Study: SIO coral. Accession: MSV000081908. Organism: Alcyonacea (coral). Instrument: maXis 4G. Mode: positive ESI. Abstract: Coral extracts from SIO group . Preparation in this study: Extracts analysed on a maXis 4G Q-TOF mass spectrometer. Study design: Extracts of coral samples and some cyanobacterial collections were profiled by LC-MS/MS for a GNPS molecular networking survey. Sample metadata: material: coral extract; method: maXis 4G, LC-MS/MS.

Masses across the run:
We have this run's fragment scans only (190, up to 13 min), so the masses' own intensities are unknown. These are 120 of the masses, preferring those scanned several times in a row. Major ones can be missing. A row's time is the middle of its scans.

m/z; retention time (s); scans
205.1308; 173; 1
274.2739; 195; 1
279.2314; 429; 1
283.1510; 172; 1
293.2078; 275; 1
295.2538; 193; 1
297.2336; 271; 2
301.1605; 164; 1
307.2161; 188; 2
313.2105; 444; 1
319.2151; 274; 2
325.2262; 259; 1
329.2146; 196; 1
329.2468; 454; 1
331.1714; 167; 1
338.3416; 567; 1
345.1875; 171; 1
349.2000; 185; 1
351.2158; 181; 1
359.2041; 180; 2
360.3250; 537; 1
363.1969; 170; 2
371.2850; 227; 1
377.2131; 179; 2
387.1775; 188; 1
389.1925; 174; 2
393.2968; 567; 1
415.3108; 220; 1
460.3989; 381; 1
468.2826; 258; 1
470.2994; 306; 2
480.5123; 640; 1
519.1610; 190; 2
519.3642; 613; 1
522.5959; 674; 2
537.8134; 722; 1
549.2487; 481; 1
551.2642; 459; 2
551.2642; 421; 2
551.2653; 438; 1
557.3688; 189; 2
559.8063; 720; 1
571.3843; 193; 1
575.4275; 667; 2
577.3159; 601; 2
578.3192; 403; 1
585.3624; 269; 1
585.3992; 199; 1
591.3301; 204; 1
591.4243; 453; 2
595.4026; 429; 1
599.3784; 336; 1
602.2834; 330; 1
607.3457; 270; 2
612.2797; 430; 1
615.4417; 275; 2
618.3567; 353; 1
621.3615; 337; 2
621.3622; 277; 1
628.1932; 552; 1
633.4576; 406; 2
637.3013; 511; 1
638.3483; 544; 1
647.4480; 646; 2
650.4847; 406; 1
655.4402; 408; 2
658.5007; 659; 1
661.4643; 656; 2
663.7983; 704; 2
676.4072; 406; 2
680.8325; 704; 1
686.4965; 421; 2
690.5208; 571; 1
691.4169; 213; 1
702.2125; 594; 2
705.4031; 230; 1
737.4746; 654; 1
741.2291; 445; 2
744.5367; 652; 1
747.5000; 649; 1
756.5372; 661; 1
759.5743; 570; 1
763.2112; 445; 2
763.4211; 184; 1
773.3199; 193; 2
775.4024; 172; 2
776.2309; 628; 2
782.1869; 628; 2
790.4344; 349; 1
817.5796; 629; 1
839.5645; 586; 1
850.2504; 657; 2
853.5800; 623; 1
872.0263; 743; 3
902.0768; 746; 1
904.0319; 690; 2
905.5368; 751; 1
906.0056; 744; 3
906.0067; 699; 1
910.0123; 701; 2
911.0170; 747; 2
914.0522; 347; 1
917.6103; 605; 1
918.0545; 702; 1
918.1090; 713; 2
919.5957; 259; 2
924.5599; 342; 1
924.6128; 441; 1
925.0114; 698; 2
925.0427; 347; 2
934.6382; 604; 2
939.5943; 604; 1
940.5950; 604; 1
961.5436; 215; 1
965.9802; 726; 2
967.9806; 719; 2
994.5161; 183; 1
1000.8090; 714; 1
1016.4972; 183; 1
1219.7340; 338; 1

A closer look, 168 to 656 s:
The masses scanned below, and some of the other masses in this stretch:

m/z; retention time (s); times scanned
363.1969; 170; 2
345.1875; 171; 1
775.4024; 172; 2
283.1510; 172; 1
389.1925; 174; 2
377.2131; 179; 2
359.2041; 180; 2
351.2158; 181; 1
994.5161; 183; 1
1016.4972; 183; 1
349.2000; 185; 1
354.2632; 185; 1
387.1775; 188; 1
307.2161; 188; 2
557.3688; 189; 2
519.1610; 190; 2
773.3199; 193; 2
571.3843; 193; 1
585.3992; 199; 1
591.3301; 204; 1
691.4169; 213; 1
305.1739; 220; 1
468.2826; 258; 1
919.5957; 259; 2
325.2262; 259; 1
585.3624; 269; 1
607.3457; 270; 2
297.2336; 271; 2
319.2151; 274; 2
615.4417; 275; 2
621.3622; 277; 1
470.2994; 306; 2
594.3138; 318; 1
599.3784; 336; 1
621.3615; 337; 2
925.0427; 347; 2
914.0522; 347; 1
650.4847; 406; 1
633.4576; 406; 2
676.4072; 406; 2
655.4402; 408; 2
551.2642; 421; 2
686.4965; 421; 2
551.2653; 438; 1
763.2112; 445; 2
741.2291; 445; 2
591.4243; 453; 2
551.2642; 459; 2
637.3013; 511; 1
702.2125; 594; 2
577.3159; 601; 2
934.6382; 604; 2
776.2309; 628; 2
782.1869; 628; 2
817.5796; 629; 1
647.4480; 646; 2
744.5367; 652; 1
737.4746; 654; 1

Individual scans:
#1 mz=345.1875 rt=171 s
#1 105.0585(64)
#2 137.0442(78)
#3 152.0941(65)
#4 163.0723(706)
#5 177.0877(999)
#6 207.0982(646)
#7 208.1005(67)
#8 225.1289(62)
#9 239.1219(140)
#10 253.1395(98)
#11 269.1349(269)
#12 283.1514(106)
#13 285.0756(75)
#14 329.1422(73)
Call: Ion formula probably C13H25N6O5+. This ion alone may not settle the call.
Peaks:
  m/z 137.0442 C4H9O5+
  m/z 163.0723 C6H7N6+
  m/z 177.0877 C7H9N6+
  m/z 253.1395 C10H17N6O2+ loss of C3H8O3
  m/z 269.1349 C10H17N6O3+ loss of C3H8O2
  m/z 283.1514 C11H19N6O3+ loss of C2H6O2

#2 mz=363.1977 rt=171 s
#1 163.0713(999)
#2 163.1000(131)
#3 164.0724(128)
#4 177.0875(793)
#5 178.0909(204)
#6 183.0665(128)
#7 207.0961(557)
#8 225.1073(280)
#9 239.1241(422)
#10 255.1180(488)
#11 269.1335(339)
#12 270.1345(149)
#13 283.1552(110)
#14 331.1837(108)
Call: C13H27N6O6+; most likely C13H26N6O6 as [M+H]+. No structure assigned. Class: Organonitrogen compounds.
Possible structures for C13H26N6O6 [M+H]+ (probability):
  0.46 COCN(CO)c1nc(N(CO)COC)nc(N(COC)COC)n1
  0.23 COCN(COC)c1nc(N(CO)CO)nc(N(COC)COC)n1
  0.31 something else
Peaks:
  m/z 177.0875 C7H9N6+
  m/z 183.0665 C10H7N4+
  m/z 207.0961 C7H15N2O5+
  m/z 225.1073 C7H17N2O6+
  m/z 239.1241 C8H19N2O6+
  m/z 269.1335 C10H17N6O3+

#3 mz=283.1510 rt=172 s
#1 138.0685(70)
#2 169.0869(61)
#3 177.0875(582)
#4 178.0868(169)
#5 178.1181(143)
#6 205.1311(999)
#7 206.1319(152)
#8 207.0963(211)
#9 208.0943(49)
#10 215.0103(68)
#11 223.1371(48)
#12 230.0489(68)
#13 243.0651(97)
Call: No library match. No confident formula.

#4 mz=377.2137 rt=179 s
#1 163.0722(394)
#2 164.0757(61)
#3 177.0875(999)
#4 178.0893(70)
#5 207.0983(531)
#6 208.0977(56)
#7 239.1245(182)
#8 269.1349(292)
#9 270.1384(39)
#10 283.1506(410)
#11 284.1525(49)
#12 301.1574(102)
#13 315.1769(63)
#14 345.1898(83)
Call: C14H28N6O6, [M+H]+: C(OC)N(COC)c1nc(N(CO)COC)nc(N(COC)COC)n1 or an isomer (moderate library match).
Peaks:
  m/z 163.0722 C6H7N6+
  m/z 177.0875 C7H9N6+
  m/z 207.0983 C8H11N6O+
  m/z 239.1245 C11H17N3O3+•
  m/z 269.1349 C12H19N3O4+•
  m/z 283.1506 C11H19N6O3+

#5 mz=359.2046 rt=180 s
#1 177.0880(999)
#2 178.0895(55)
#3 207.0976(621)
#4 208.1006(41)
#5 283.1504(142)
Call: Composition C14H27N6O5+; not identified further. Class: Organonitrogen compounds.
Peaks:
  m/z 177.0880 C7H9N6+
  m/z 207.0976 C7H15N2O5+
  m/z 283.1504 C11H19N6O3+ loss of C3H8O2

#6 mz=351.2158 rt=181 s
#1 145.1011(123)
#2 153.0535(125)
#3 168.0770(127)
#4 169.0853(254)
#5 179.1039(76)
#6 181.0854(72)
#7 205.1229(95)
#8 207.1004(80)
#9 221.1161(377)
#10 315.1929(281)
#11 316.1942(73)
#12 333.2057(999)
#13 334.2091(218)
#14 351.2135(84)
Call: Composition C20H31O5+; not identified further.
Peaks:
  m/z 145.1011 C11H13+
  m/z 153.0535 C8H9O3+
  m/z 168.0770 C9H12O3+•
  m/z 169.0853 C9H13O3+
  m/z 181.0854 C10H13O3+
  m/z 207.1004 C12H15O3+
  m/z 221.1161 C13H17O3+
  m/z 315.1929 C20H27O3+ loss of 2 H2O
  m/z 333.2057 C20H29O4+ loss of H2O
  m/z 351.2135 precursor

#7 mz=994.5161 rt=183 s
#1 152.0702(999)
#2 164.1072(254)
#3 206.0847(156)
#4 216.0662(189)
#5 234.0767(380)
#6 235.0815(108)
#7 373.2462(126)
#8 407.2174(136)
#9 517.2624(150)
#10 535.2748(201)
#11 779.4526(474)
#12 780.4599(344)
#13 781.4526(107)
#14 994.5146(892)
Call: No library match. No confident formula. By mass alone: 164.1072 C10H14NO+, 152.0702 C8H10NO2+.

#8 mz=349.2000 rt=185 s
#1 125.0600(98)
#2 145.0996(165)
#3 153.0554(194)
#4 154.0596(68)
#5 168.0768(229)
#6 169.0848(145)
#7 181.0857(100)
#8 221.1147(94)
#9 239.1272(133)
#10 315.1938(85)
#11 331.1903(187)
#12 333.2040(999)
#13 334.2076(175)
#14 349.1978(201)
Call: Composition C20H29O5+; not identified further.

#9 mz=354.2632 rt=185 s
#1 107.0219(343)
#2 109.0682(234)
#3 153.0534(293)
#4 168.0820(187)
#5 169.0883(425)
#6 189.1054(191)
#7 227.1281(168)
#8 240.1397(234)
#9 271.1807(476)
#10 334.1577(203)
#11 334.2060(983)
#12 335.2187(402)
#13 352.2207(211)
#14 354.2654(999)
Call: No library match. No confident formula.

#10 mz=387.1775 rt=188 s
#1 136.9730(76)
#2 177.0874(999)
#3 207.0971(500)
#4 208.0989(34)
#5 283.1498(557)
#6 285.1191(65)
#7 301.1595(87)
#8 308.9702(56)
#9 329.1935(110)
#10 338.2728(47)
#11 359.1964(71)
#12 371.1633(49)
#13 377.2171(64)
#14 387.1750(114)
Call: Ion formula probably C20H28NaO6+.
Peaks:
  m/z 177.0874 C9H14NaO2+
  m/z 283.1498 C13H24NaO5+
  m/z 387.1750 precursor

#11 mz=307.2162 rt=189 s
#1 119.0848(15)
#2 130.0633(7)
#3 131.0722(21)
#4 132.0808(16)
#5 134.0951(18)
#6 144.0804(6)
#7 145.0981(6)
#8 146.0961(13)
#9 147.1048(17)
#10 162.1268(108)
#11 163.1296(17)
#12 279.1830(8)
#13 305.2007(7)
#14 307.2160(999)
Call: Ion formula probably C21H27N2+.
Peaks:
  m/z 119.0848 C9H11+
  m/z 131.0722 C9H9N+•
  m/z 132.0808 C9H10N+
  m/z 134.0951 C9H12N+
  m/z 144.0804 C10H10N+
  m/z 146.0961 C10H12N+
  m/z 147.1048 C10H13N+•
  m/z 162.1268 C11H16N+
  m/z 307.2160 precursor

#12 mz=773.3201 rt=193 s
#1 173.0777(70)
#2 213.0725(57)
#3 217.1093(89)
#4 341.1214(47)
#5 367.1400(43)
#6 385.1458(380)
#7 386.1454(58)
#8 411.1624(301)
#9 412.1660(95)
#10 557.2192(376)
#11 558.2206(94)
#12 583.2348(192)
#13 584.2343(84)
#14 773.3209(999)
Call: Ion formula probably C34H54NaO18+.
Possible structures for C34H54O18 [M+Na]+ (probability):
  0.10 O=C(CCCCC(=O)OCCOC(=O)CCCCC(=O)OCCOC(=O)CCCCC(=O)OCCOC(=O)CCCCC(=O)OCCO)OCCO (in silico)
  0.90 something else
Peaks:
  m/z 173.0777 C6H14NaO4+
  m/z 213.0725 C8H14NaO5+
  m/z 385.1458 C16H26NaO9+
  m/z 773.3209 precursor

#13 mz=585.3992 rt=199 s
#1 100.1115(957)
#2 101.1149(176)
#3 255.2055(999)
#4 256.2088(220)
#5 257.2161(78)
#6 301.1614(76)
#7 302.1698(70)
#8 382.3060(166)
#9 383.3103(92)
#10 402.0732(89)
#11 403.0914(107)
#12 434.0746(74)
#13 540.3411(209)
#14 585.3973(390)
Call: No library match. No confident formula. Neutral losses: C2H7N to 540.3411. By mass alone: 100.1115 C6H14N+.

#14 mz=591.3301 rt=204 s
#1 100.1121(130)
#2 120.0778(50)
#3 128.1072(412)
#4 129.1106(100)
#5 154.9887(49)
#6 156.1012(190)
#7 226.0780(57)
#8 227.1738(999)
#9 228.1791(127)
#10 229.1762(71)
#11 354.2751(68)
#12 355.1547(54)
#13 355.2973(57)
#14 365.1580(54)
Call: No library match. No confident formula. By mass alone: 128.1072 C7H14NO+, 100.1121 C6H14N+.

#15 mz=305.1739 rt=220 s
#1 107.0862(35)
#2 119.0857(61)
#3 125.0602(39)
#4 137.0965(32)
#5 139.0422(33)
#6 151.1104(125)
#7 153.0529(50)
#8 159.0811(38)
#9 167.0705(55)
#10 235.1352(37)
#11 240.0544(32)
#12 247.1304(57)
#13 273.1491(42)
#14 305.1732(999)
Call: Ion formula probably C18H25O4+.

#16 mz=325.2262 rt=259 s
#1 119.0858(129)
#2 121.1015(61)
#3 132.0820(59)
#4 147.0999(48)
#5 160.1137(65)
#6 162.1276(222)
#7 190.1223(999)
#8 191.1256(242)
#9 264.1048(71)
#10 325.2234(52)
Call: Composition C21H29N2O+; not identified further. Class: Benzene and substituted derivatives.
Peaks:
  m/z 119.0858 C9H11+
  m/z 121.1015 C9H13+
  m/z 162.1276 C11H16N+
  m/z 190.1223 C12H16NO+
  m/z 325.2234 precursor

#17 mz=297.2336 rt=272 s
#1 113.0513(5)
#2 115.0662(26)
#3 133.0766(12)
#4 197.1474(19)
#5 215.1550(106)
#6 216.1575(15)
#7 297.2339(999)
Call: Ion formula probably C18H34OP+.
Possible structures for C18H33OP [M+H]+ (probability):
  0.42 dicyclohexylphosphorylcyclohexane, O=P(C1CCCCC1)(C1CCCCC1)C1CCCCC1
  0.07 dicyclohexyl(cyclohexyloxy)phosphane, C1CCC(OP(C2CCCCC2)C2CCCCC2)CC1
  0.05 4-dicyclohexylphosphanylcyclohexan-1-ol, OC1CCC(P(C2CCCCC2)C2CCCCC2)CC1
  0.46 something else
Peaks:
  m/z 133.0766 C6H14OP+
  m/z 215.1550 C12H24OP+ loss of C6H10
  m/z 297.2339 precursor

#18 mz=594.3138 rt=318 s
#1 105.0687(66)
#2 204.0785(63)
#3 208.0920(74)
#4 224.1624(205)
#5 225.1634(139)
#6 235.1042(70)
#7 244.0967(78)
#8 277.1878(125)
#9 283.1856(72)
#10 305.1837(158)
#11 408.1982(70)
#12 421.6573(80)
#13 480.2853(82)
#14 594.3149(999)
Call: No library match. No confident formula. By mass alone: 105.0687 C8H9+.

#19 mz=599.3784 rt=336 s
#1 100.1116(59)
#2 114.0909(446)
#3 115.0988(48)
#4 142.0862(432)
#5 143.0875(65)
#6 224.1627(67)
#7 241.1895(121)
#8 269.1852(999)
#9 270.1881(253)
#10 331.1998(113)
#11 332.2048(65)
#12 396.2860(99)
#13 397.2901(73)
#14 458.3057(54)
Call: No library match. No confident formula. By mass alone: 142.0862 C7H12NO2+, 100.1116 C6H14N+.

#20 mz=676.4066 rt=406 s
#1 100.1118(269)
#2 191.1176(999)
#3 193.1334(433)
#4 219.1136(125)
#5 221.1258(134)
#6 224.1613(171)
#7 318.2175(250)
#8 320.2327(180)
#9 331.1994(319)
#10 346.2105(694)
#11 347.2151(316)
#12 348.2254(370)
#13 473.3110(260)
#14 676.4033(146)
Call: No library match. No confident formula. By mass alone: 100.1118 C6H14N+.

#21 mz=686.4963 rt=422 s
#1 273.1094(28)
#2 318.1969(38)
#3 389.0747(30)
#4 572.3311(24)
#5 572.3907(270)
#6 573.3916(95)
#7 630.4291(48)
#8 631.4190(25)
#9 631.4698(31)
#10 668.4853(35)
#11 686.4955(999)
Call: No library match. Tentative formulas, best first: C34H73NO10P+, score 0.73; C39H69NNaO7+, score 0.16. If right, neutral C34H72NO10P, [M+H]+. Assuming C34H73NO10P+: assigned ions: 668.4853 C34H71NO9P+, 630.4291 C30H65NO10P+, 572.3907 C27H59NO9P+, 273.1094 C9H22O7P+. Neutral losses: H2O to 668.4853.

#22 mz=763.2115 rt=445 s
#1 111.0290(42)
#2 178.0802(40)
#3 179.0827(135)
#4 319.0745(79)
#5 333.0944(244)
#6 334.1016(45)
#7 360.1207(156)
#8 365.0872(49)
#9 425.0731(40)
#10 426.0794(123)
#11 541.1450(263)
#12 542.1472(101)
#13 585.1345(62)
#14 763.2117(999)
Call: C40H40N2NaO8S2+; most likely C40H40N2O8S2 as [M+Na]+. No structure assigned. This ion alone may not settle the call.
Peaks:
  m/z 111.0290 C2H7O5+
  m/z 178.0802 C11H14S+•
  m/z 763.2117 precursor

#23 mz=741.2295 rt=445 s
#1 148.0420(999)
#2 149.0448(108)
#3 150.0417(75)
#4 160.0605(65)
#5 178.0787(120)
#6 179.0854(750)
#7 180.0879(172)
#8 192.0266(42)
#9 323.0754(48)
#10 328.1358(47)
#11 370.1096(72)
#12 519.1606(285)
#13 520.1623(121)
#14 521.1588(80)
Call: Appears at about the same time as scan 22, and together they fit one molecule, C40H40N2O8S2, as [M+Na]+ there and [M+H]+ here. That would make the ion C40H41N2O8S2+.
Possible structures for C40H40N2O8S2 [M+H]+ (probability):
  0.39 COC(=O)C(CCSSCCC(NC(=O)OCC1c2ccccc2-c2ccccc21)C(=O)OC)NC(=O)OCC1c2ccccc2-c2ccccc21
  0.10 CCOC(=O)C(CSSCC(NC(=O)OCC1c2ccccc2-c2ccccc21)C(=O)OCC)NC(=O)OCC1c2ccccc2-c2ccccc21
  0.06 COC(=O)C(NC(=O)OCC1c2ccccc2-c2ccccc21)C(C)SSC(C)C(NC(=O)OCC1c2ccccc2-c2ccccc21)C(=O)OC
  0.45 something else
Peaks:
  m/z 148.0420 C5H10NO2S+
  m/z 160.0605 C6H10NO4+
  m/z 179.0854 C14H11+
  m/z 328.1358 C19H22NO2S+
  m/z 370.1096 C20H20NO4S+

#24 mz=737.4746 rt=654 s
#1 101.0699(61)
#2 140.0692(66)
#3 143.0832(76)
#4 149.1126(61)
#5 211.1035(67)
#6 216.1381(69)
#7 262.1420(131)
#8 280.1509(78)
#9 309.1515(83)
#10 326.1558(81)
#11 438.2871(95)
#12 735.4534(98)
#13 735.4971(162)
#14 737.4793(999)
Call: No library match. No confident formula. By mass alone: 101.0699 C4H9N2O+.

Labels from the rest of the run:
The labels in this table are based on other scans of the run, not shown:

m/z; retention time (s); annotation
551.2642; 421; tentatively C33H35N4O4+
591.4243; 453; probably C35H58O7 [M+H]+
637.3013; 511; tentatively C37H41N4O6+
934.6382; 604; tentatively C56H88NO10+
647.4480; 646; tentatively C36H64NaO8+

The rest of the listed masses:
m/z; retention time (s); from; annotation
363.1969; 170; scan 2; probably C13H26N6O6 [M+H]+
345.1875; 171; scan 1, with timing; probably [M+H-H2O]+ of the molecule that gives 363.1969 (C13H26N6O6)
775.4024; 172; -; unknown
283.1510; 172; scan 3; unknown
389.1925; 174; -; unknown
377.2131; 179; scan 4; tentatively COCN(CO)c1nc(N(COC)COC)nc(N(COC)COC)n1 or an isomer, C14H28N6O6 [M+H]+, usually a lab contaminant
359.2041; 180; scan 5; C14H27N6O5+
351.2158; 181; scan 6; C20H31O5+
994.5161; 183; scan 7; unknown
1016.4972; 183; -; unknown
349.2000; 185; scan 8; probably C20H29O5+
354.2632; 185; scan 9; unknown
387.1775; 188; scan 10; tentatively C20H28NaO6+
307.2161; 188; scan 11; tentatively C21H27N2+
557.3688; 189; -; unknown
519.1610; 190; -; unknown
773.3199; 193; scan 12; tentatively C34H54NaO18+
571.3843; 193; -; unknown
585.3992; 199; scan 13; unknown
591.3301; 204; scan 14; unknown
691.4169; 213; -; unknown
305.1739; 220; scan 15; tentatively C18H25O4+
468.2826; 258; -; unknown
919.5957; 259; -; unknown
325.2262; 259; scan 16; C21H29N2O+
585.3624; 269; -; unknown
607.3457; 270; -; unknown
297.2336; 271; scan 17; tentatively C18H34OP+
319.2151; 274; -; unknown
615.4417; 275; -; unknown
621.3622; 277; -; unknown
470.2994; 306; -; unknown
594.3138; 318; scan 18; unknown
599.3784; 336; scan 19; unknown
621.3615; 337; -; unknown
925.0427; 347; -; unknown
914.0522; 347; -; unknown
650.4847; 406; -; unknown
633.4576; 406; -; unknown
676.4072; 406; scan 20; unknown
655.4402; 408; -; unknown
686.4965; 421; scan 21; unknown
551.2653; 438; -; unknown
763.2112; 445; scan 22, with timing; probably [M+Na]+ of the molecule that gives 741.2291 (C40H40N2O8S2)
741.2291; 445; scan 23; probably C40H40N2O8S2 [M+H]+
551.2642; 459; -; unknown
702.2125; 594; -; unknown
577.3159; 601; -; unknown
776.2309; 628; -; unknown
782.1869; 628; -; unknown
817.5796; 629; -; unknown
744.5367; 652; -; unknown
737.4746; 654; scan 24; unknown

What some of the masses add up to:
- At 170 s, 2 masses probably come from one molecule, C13H26N6O6: 363.1969 [M+H]+ and 345.1875 [M+H-H2O]+.
- At 445 s, 2 masses probably come from one molecule, C40H40N2O8S2: 741.2291 [M+H]+ and 763.2112 [M+Na]+.